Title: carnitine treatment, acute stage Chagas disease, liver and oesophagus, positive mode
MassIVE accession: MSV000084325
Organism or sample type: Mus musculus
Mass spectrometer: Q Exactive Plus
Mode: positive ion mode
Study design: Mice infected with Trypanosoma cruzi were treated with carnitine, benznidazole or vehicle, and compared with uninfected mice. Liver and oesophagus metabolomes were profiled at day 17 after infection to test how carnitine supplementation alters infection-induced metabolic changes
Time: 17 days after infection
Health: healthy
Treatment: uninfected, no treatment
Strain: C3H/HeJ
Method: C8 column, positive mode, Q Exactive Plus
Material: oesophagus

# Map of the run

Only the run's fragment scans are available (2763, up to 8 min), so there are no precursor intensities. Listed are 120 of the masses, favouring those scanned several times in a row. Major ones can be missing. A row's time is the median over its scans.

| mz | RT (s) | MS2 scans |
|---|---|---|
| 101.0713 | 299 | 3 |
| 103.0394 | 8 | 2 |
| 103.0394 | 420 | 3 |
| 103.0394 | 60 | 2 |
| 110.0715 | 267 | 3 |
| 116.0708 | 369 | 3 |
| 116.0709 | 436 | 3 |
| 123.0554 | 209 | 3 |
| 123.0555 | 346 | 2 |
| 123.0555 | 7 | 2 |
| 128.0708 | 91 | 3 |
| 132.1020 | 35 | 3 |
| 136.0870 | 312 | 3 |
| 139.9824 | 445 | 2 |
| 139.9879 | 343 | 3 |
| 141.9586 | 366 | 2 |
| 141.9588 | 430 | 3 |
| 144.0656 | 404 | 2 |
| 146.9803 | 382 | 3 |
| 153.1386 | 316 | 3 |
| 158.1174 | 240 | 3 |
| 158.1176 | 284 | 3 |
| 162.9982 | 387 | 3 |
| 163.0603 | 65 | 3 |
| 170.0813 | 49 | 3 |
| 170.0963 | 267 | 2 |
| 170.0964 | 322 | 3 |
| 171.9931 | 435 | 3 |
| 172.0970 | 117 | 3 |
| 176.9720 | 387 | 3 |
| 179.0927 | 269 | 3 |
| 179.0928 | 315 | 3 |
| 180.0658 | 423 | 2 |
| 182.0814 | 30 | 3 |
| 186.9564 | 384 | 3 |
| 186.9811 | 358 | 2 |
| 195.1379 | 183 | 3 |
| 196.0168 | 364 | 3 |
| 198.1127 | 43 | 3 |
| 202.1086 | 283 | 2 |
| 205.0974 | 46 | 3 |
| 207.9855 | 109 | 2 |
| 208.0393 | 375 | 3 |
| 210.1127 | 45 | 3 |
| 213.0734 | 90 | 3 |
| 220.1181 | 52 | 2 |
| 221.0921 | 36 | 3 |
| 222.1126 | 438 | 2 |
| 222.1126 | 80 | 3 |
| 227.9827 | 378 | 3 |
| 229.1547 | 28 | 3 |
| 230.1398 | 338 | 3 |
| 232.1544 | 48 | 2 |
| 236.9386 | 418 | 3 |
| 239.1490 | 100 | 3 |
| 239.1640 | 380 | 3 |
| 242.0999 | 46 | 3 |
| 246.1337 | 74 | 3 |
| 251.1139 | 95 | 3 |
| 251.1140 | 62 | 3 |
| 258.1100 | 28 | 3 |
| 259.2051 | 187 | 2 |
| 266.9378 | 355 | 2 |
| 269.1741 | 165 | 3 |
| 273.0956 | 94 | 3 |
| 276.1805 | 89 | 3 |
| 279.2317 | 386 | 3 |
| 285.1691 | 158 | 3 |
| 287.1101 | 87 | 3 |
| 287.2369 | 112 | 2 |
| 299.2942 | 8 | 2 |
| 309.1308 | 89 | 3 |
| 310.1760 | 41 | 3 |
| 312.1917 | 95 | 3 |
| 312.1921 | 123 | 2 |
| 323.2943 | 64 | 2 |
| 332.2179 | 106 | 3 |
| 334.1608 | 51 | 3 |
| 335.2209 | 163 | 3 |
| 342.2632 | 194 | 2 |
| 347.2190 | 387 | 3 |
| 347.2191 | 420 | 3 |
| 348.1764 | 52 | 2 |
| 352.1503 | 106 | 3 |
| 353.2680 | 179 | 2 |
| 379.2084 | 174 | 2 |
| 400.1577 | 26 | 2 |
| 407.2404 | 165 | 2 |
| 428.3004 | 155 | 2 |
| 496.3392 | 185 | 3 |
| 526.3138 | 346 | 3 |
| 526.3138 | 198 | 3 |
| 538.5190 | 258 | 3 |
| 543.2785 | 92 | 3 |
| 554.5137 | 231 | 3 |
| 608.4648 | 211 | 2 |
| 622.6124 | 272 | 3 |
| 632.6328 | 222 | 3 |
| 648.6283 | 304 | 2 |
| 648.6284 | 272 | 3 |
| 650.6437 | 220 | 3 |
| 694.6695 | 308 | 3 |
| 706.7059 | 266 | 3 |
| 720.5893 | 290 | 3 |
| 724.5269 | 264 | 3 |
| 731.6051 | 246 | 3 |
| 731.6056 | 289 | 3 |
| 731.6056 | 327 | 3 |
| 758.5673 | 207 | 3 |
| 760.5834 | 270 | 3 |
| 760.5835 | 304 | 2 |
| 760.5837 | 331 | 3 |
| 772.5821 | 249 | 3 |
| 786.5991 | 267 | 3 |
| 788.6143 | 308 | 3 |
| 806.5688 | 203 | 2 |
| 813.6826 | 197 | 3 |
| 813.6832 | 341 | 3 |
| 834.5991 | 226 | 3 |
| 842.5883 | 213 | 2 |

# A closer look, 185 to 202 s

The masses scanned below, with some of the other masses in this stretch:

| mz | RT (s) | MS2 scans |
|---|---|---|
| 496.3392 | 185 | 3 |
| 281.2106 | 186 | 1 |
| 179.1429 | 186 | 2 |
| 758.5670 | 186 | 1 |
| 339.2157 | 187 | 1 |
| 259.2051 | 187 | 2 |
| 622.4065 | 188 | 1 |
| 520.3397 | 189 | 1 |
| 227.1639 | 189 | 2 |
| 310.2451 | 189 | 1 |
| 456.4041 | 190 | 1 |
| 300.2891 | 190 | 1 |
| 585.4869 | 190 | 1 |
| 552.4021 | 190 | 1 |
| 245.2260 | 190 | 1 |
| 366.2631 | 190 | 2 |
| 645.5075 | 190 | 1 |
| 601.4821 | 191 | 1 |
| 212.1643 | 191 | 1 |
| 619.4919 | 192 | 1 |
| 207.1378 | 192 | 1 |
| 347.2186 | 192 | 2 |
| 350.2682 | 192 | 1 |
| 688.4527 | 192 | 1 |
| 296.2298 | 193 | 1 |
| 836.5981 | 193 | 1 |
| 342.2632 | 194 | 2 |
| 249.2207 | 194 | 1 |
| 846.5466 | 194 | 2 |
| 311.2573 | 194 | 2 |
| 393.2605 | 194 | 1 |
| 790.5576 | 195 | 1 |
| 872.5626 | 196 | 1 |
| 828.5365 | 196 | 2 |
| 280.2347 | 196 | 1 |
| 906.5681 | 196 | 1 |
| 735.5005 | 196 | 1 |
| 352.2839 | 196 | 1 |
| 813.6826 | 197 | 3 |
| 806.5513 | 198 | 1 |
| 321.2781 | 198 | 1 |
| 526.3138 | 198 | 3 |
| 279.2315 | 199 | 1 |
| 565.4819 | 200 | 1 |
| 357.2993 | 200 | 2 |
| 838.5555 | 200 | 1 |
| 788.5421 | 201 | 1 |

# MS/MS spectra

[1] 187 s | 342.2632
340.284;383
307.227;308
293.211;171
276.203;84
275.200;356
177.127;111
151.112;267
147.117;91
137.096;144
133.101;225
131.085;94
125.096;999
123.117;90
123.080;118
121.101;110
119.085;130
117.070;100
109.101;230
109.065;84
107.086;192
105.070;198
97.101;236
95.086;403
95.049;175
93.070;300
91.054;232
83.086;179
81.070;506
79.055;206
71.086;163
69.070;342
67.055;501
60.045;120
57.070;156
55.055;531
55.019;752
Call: Ion C19H36NO4+, likely [M+NH4]+ of C19H32O4; structure open.
Annotated peaks: 307.227 C19H31O3+; 293.211 C18H29O3+; 177.127 C12H17O+; 151.112 C10H15O+; 147.117 C11H15+; 137.096 C9H13O+; 133.101 C10H13+; 131.085 C10H11+; 125.096 C8H13O+; 123.117 C9H15+; 123.080 C8H11O+; 119.085 C9H11+; 117.070 C9H9+; 109.101 C8H13+; 109.065 C7H9O+; 107.086 C8H11+; 105.070 C8H9+; 97.101 C7H13+; 95.086 C7H11+; 95.049 C6H7O+; 93.070 C7H9+; 91.054 C7H7+; 83.086 C6H11+; 81.070 C6H9+; 79.055 C6H7+; 71.086 C5H11+; 69.070 C5H9+; 67.055 C5H7+; 57.070 C4H9+; 55.055 C4H7+; 55.019 C3H3O+
Structure candidates for C19H32O4 [M+NH4]+, most likely first: methyl 9-oxo-11-(3-pentyloxiran-2-ylidene)undecanoate, CCCCCC1OC1=CCC(=O)CCCCCCCC(=O)OC: 0.06; none of these: 0.94

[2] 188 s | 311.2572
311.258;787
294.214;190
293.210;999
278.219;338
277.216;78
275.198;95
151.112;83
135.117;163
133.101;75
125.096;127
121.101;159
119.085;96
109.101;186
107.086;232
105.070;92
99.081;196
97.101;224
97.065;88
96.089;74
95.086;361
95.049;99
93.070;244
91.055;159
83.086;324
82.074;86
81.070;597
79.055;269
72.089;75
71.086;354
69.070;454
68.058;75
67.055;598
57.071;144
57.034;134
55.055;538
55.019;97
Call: The ion is C19H35O3+.
Annotated peaks: 311.258 precursor; 277.216 C18H29O2+; 151.112 C10H15O+; 135.117 C10H15+; 133.101 C10H13+; 125.096 C8H13O+; 119.085 C9H11+; 109.101 C8H13+; 107.086 C8H11+; 105.070 C8H9+; 99.081 C6H11O+; 97.101 C7H13+; 97.065 C6H9O+; 95.086 C7H11+; 95.049 C6H7O+; 93.070 C7H9+; 91.055 C7H7+; 83.086 C6H11+; 81.070 C6H9+; 79.055 C6H7+; 71.086 C5H11+; 69.070 C5H9+; 67.055 C5H7+; 57.071 C4H9+; 57.034 C3H5O+; 55.055 C4H7+; 55.019 C3H3O+

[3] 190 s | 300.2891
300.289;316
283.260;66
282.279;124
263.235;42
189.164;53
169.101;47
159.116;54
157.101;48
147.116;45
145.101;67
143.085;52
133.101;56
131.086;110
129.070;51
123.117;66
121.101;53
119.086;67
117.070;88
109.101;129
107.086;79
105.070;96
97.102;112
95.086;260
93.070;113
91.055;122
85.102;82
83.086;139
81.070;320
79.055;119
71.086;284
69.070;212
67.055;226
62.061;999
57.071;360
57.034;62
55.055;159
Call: [M+H]+ of NAE 16:0, C18H37NO2 (rule-based lipid annotation).
Annotated peaks: 300.289 precursor; 282.279 C18H36NO+; 147.116 C11H15+; 133.101 C10H13+; 123.117 C9H15+; 119.086 C9H11+; 109.101 C8H13+; 107.086 C8H11+; 105.070 C8H9+; 97.102 C7H13+; 95.086 C7H11+; 93.070 C7H9+; 91.055 C7H7+; 85.102 C6H13+; 83.086 C6H11+; 81.070 C6H9+; 79.055 C6H7+; 71.086 C5H11+; 69.070 C5H9+; 67.055 C5H7+; 62.061 C2H8NO+; 57.071 C4H9+; 57.034 C3H5O+; 55.055 C4H7+

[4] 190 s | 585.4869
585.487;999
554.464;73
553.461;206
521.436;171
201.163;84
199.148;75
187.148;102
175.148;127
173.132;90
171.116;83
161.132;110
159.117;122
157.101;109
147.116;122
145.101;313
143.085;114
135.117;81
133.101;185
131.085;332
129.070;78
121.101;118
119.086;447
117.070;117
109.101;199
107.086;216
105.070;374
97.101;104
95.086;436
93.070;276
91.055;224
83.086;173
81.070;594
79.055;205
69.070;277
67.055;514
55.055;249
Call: The ion is C38H65O4+.
Annotated peaks: 585.487 precursor; 553.461 C37H61O3+; 521.436 C36H57O2+; 199.148 C15H19+; 187.148 C14H19+; 175.148 C13H19+; 173.132 C13H17+; 171.116 C13H15+; 161.132 C12H17+; 159.117 C12H15+; 157.101 C12H13+; 147.116 C11H15+; 145.101 C11H13+; 143.085 C11H11+; 135.117 C10H15+; 133.101 C10H13+; 131.085 C10H11+; 129.070 C10H9+; 119.086 C9H11+; 117.070 C9H9+; 109.101 C8H13+; 107.086 C8H11+; 105.070 C8H9+; 97.101 C7H13+; 95.086 C7H11+; 93.070 C7H9+; 91.055 C7H7+; 83.086 C6H11+; 81.070 C6H9+; 79.055 C6H7+; 69.070 C5H9+; 67.055 C5H7+; 55.055 C4H7+

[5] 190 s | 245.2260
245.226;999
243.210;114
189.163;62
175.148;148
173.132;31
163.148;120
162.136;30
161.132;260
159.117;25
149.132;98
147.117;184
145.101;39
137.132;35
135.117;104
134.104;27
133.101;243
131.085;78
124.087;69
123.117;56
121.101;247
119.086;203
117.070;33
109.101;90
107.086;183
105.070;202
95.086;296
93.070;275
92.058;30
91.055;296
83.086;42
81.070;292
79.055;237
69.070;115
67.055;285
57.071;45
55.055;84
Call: The ion is C18H29+.
Annotated peaks: 245.226 precursor; 189.163 C14H21+; 175.148 C13H19+; 173.132 C13H17+; 163.148 C12H19+; 161.132 C12H17+; 159.117 C12H15+; 149.132 C11H17+; 147.117 C11H15+; 145.101 C11H13+; 137.132 C10H17+; 135.117 C10H15+; 133.101 C10H13+; 131.085 C10H11+; 123.117 C9H15+; 119.086 C9H11+; 117.070 C9H9+; 109.101 C8H13+; 107.086 C8H11+; 105.070 C8H9+; 95.086 C7H11+; 93.070 C7H9+; 91.055 C7H7+; 83.086 C6H11+; 81.070 C6H9+; 79.055 C6H7+; 69.070 C5H9+; 67.055 C5H7+; 57.071 C4H9+; 55.055 C4H7+

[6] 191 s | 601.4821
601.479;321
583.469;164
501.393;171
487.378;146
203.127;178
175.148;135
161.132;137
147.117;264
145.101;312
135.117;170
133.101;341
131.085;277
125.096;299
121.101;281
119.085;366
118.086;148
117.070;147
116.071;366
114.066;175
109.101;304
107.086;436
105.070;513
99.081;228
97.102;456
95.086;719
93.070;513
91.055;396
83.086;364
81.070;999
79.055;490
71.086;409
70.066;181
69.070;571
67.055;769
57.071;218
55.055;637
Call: Low-mass fragments fit 161.132 C12H17+, 147.117 C11H15+, 145.101 C11H13+, 135.117 C10H15+, 133.101 C10H13+, 131.085 C10H11+, 119.085 C9H11+, 118.086 C5H12NO2+, 117.070 C9H9+, 116.071 C5H10NO2+, 114.066 C4H8N3O+, 109.101 C8H13+, 107.086 C8H11+, 105.070 C8H9+, 99.081 C6H11O+, 97.102 C7H13+, 95.086 C7H11+, 93.070 C7H9+, 91.055 C7H7+, 83.086 C6H11+, 81.070 C6H9+, 79.055 C6H7+, 71.086 C5H11+, 70.066 C4H8N+, 69.070 C5H9+, 67.055 C5H7+, 57.071 C4H9+, 55.055 C4H7+. Formula: undetermined. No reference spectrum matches.

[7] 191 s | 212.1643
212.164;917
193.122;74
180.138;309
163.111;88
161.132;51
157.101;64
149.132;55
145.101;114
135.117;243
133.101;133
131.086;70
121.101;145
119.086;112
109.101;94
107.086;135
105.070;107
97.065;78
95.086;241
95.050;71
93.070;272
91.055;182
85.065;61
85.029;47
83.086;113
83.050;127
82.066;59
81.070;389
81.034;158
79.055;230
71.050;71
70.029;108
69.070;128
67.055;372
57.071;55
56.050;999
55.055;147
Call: The ion is C12H22NO2+.
Annotated peaks: 212.164 precursor; 180.138 C11H18NO+; 163.111 C11H15O+; 149.132 C11H17+; 145.101 C11H13+; 135.117 C10H15+; 133.101 C10H13+; 131.086 C10H11+; 119.086 C9H11+; 109.101 C8H13+; 107.086 C8H11+; 105.070 C8H9+; 97.065 C6H9O+; 95.086 C7H11+; 95.050 C6H7O+; 93.070 C7H9+; 91.055 C7H7+; 85.065 C5H9O+; 85.029 C4H5O2+; 83.086 C6H11+; 83.050 C5H7O+; 82.066 C5H8N+; 81.070 C6H9+; 81.034 C5H5O+; 79.055 C6H7+; 71.050 C4H7O+; 70.029 C3H4NO+; 69.070 C5H9+; 67.055 C5H7+; 57.071 C4H9+; 56.050 C3H6N+; 55.055 C4H7+

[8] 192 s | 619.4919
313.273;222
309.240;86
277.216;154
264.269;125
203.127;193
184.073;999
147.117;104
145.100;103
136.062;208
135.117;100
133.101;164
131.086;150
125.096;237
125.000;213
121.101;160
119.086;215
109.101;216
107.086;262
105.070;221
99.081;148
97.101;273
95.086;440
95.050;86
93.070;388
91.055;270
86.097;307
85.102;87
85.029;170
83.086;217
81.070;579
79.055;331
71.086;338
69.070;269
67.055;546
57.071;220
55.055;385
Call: Low-mass fragments fit 147.117 C11H15+, 135.117 C10H15+, 133.101 C10H13+, 131.086 C10H11+, 119.086 C9H11+, 109.101 C8H13+, 107.086 C8H11+, 105.070 C8H9+, 99.081 C6H11O+, 97.101 C7H13+, 95.086 C7H11+, 95.050 C6H7O+, 93.070 C7H9+, 91.055 C7H7+, 86.097 C5H12N+, 85.102 C6H13+, 85.029 C4H5O2+, 83.086 C6H11+, 81.070 C6H9+, 79.055 C6H7+, 71.086 C5H11+, 69.070 C5H9+, 67.055 C5H7+, 57.071 C4H9+, 55.055 C4H7+. Formula: undetermined. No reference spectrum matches.

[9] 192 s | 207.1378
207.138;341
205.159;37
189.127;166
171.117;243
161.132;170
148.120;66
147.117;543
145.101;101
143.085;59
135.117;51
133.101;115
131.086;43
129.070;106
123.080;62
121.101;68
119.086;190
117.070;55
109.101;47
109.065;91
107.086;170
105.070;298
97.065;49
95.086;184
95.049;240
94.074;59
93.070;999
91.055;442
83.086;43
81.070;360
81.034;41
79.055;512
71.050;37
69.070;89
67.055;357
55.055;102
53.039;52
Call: The ion is C13H19O2+.
Annotated peaks: 207.138 precursor; 189.127 C13H17O+; 171.117 C13H15+; 161.132 C12H17+; 147.117 C11H15+; 145.101 C11H13+; 143.085 C11H11+; 135.117 C10H15+; 133.101 C10H13+; 131.086 C10H11+; 129.070 C10H9+; 123.080 C8H11O+; 119.086 C9H11+; 117.070 C9H9+; 109.101 C8H13+; 109.065 C7H9O+; 107.086 C8H11+; 105.070 C8H9+; 97.065 C6H9O+; 95.086 C7H11+; 95.049 C6H7O+; 93.070 C7H9+; 91.055 C7H7+; 83.086 C6H11+; 81.070 C6H9+; 81.034 C5H5O+; 79.055 C6H7+; 69.070 C5H9+; 67.055 C5H7+; 55.055 C4H7+; 53.039 C4H5+

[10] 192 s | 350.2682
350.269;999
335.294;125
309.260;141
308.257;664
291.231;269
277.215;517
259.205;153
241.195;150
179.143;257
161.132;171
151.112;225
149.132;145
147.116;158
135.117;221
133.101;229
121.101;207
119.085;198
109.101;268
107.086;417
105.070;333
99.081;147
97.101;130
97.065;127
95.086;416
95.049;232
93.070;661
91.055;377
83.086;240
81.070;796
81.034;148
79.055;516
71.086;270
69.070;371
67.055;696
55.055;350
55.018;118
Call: The ion is C21H36NO3+.
Annotated peaks: 350.269 precursor; 291.231 C19H31O2+; 259.205 C18H27O+; 241.195 C18H25+; 179.143 C12H19O+; 151.112 C10H15O+; 149.132 C11H17+; 147.116 C11H15+; 135.117 C10H15+; 133.101 C10H13+; 119.085 C9H11+; 109.101 C8H13+; 107.086 C8H11+; 105.070 C8H9+; 99.081 C6H11O+; 97.101 C7H13+; 97.065 C6H9O+; 95.086 C7H11+; 95.049 C6H7O+; 93.070 C7H9+; 91.055 C7H7+; 83.086 C6H11+; 81.070 C6H9+; 81.034 C5H5O+; 79.055 C6H7+; 71.086 C5H11+; 69.070 C5H9+; 67.055 C5H7+; 55.055 C4H7+; 55.018 C3H3O+

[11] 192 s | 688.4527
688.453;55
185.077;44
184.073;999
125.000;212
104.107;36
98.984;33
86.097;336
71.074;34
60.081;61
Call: Tentative composition C36H67NO9P+.
Annotated peaks: 688.453 precursor; 184.073 C5H15NO4P+; 125.000 C2H6O4P+; 86.097 C5H12N+; 60.081 C3H10N+

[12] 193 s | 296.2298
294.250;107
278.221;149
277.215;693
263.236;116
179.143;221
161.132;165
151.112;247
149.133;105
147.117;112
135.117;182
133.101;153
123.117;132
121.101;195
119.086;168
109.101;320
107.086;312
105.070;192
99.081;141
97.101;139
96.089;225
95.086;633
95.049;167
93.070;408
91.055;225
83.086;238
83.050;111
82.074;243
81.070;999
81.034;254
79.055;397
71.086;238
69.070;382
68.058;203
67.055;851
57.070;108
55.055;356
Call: A weak lead: FA 18:3;O, C18H30O3, [M+H]+. What was isolated is the M+1 isotope of that ion.

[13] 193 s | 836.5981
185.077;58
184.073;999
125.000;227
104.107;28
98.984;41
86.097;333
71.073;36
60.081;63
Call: Low-mass fragments fit 86.097 C5H12N+, 60.081 C3H10N+. Formula: undetermined. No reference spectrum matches.

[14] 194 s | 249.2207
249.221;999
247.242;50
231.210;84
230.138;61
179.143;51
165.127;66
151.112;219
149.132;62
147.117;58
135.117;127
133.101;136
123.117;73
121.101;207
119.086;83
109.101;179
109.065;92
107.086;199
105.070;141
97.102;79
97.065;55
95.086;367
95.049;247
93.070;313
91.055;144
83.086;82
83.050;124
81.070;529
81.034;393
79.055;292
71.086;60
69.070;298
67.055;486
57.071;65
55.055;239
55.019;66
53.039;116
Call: The ion is C17H29O+.
Annotated peaks: 249.221 precursor; 231.210 C17H27+; 179.143 C12H19O+; 165.127 C11H17O+; 151.112 C10H15O+; 149.132 C11H17+; 147.117 C11H15+; 135.117 C10H15+; 133.101 C10H13+; 123.117 C9H15+; 119.086 C9H11+; 109.101 C8H13+; 109.065 C7H9O+; 107.086 C8H11+; 105.070 C8H9+; 97.102 C7H13+; 97.065 C6H9O+; 95.086 C7H11+; 95.049 C6H7O+; 93.070 C7H9+; 91.055 C7H7+; 83.086 C6H11+; 83.050 C5H7O+; 81.070 C6H9+; 81.034 C5H5O+; 79.055 C6H7+; 71.086 C5H11+; 69.070 C5H9+; 67.055 C5H7+; 57.071 C4H9+; 55.055 C4H7+; 55.019 C3H3O+; 53.039 C4H5+

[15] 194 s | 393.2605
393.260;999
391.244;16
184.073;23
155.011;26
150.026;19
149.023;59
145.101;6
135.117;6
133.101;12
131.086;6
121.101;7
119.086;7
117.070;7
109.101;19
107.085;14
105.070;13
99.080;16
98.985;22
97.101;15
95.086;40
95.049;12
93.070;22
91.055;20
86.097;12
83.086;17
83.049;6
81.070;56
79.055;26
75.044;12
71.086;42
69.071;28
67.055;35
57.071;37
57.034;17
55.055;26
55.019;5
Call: Low-mass fragments fit 145.101 C11H13+, 135.117 C10H15+, 133.101 C10H13+, 131.086 C10H11+, 119.086 C9H11+, 117.070 C9H9+, 109.101 C8H13+, 107.085 C8H11+, 105.070 C8H9+, 97.101 C7H13+, 95.086 C7H11+, 95.049 C6H7O+, 93.070 C7H9+, 91.055 C7H7+, 86.097 C5H12N+, 83.086 C6H11+, 83.049 C5H7O+, 81.070 C6H9+, 79.055 C6H7+, 75.044 C3H7O2+, 71.086 C5H11+, 69.071 C5H9+, 67.055 C5H7+, 57.071 C4H9+, 57.034 C3H5O+, 55.055 C4H7+, 55.019 C3H3O+. Formula: undetermined. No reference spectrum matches.

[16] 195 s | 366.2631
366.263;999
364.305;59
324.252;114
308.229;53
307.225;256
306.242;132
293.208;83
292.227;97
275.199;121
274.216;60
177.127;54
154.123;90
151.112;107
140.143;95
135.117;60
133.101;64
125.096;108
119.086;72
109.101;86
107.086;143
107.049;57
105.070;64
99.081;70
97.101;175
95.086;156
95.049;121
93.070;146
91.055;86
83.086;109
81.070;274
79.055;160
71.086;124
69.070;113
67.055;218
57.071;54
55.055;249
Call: The ion is C21H36NO4+.
Annotated peaks: 366.263 precursor; 306.242 C19H32NO2+; 292.227 C18H30NO2+; 177.127 C12H17O+; 154.123 C9H16NO+; 151.112 C10H15O+; 140.143 C9H18N+; 135.117 C10H15+; 133.101 C10H13+; 125.096 C8H13O+; 119.086 C9H11+; 109.101 C8H13+; 107.086 C8H11+; 107.049 C7H7O+; 105.070 C8H9+; 99.081 C6H11O+; 97.101 C7H13+; 95.086 C7H11+; 95.049 C6H7O+; 93.070 C7H9+; 91.055 C7H7+; 83.086 C6H11+; 81.070 C6H9+; 79.055 C6H7+; 71.086 C5H11+; 69.070 C5H9+; 67.055 C5H7+; 57.071 C4H9+; 55.055 C4H7+

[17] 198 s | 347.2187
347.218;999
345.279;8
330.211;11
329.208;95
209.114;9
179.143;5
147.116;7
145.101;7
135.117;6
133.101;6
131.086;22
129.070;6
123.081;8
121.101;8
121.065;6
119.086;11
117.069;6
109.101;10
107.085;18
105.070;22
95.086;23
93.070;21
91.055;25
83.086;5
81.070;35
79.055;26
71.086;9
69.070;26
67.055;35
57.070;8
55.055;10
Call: Comes out with scan 1, and the two masses fit one molecule, C19H32O4, as [M+NH4]+ there and [M+Na]+ here. So this ion is probably C19H32NaO4+.
Annotated peaks: 347.218 precursor; 329.208 C19H30NaO3+; 179.143 C12H19O+; 145.101 C11H13+; 135.117 C10H15+; 133.101 C10H13+; 131.086 C10H11+; 129.070 C10H9+; 123.081 C8H11O+; 121.065 C8H9O+; 119.086 C9H11+; 117.069 C9H9+; 109.101 C8H13+; 107.085 C8H11+; 105.070 C8H9+; 95.086 C7H11+; 93.070 C7H9+; 91.055 C7H7+; 83.086 C6H11+; 81.070 C6H9+; 79.055 C6H7+; 71.086 C5H11+; 69.070 C5H9+; 67.055 C5H7+; 57.070 C4H9+; 55.055 C4H7+

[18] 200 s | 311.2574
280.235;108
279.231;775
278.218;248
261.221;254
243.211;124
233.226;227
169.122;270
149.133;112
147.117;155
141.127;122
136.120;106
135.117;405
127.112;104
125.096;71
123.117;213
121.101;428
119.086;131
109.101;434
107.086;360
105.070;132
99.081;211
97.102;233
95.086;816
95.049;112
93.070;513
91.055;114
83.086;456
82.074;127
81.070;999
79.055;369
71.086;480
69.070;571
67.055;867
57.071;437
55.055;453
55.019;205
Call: The ion is C19H35O3+.
Annotated peaks: 261.221 C18H29O+; 243.211 C18H27+; 169.122 C10H17O2+; 149.133 C11H17+; 147.117 C11H15+; 141.127 C9H17O+; 135.117 C10H15+; 127.112 C8H15O+; 125.096 C8H13O+; 123.117 C9H15+; 119.086 C9H11+; 109.101 C8H13+; 107.086 C8H11+; 105.070 C8H9+; 99.081 C6H11O+; 97.102 C7H13+; 95.086 C7H11+; 95.049 C6H7O+; 93.070 C7H9+; 91.055 C7H7+; 83.086 C6H11+; 81.070 C6H9+; 79.055 C6H7+; 71.086 C5H11+; 69.070 C5H9+; 67.055 C5H7+; 57.071 C4H9+; 55.055 C4H7+; 55.019 C3H3O+

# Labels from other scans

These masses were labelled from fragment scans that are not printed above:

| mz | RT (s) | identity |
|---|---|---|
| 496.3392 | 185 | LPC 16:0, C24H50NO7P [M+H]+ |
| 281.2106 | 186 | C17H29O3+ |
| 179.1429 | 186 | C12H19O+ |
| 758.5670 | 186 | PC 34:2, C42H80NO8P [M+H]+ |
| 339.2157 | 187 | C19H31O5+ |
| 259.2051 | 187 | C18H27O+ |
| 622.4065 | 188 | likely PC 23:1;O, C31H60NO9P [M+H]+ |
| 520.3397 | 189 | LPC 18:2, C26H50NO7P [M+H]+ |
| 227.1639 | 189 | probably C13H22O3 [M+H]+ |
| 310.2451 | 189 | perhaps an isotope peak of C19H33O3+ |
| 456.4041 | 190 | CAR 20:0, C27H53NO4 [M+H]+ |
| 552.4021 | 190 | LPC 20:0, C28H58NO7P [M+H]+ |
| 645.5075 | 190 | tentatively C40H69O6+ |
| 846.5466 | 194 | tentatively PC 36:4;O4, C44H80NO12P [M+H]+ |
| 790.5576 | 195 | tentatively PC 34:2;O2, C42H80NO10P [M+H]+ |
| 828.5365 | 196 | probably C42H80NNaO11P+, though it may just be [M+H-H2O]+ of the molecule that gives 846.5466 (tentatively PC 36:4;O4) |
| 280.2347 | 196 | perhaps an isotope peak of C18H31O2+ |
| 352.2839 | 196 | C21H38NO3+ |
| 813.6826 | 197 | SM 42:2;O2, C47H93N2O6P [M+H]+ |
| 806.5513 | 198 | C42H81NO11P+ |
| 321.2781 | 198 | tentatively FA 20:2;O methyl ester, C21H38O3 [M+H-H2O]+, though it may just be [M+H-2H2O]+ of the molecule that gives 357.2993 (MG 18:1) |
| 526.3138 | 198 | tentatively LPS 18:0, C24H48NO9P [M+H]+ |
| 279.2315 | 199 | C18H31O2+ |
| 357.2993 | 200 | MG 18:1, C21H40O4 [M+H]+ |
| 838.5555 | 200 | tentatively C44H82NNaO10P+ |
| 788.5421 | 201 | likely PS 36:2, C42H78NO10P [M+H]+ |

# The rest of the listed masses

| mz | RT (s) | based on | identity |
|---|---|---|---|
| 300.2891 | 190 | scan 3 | NAE 16:0, C18H37NO2 [M+H]+ |
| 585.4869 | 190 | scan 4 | C38H65O4+ |
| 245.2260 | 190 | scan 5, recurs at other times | C18H29+ (perhaps background, or a peak's tail) |
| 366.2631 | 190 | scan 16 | C21H36NO4+ |
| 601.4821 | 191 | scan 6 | unknown |
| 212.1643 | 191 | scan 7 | C12H22NO2+ |
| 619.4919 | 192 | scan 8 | unknown |
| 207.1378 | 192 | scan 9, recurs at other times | C13H19O2+ (perhaps background, or a peak's tail) |
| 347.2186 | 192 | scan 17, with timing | probably [M+Na]+ of the molecule that gives 342.2632 (C19H32O4) |
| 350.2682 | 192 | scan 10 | C21H36NO3+ |
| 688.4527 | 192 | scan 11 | tentatively C36H67NO9P+ |
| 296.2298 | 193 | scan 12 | perhaps an isotope peak of C18H31O3+ |
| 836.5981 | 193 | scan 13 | unknown |
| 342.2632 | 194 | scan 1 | probably C19H32O4 [M+NH4]+ |
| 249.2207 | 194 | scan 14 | C17H29O+ |
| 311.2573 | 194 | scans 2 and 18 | C19H35O3+ |
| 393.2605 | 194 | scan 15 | unknown |
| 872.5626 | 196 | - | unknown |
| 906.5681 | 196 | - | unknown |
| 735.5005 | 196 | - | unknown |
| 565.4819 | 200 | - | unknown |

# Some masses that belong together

- At 194 s, 2 masses probably come from one molecule, C19H32O4: 342.2632 [M+NH4]+ and 347.2186 [M+Na]+.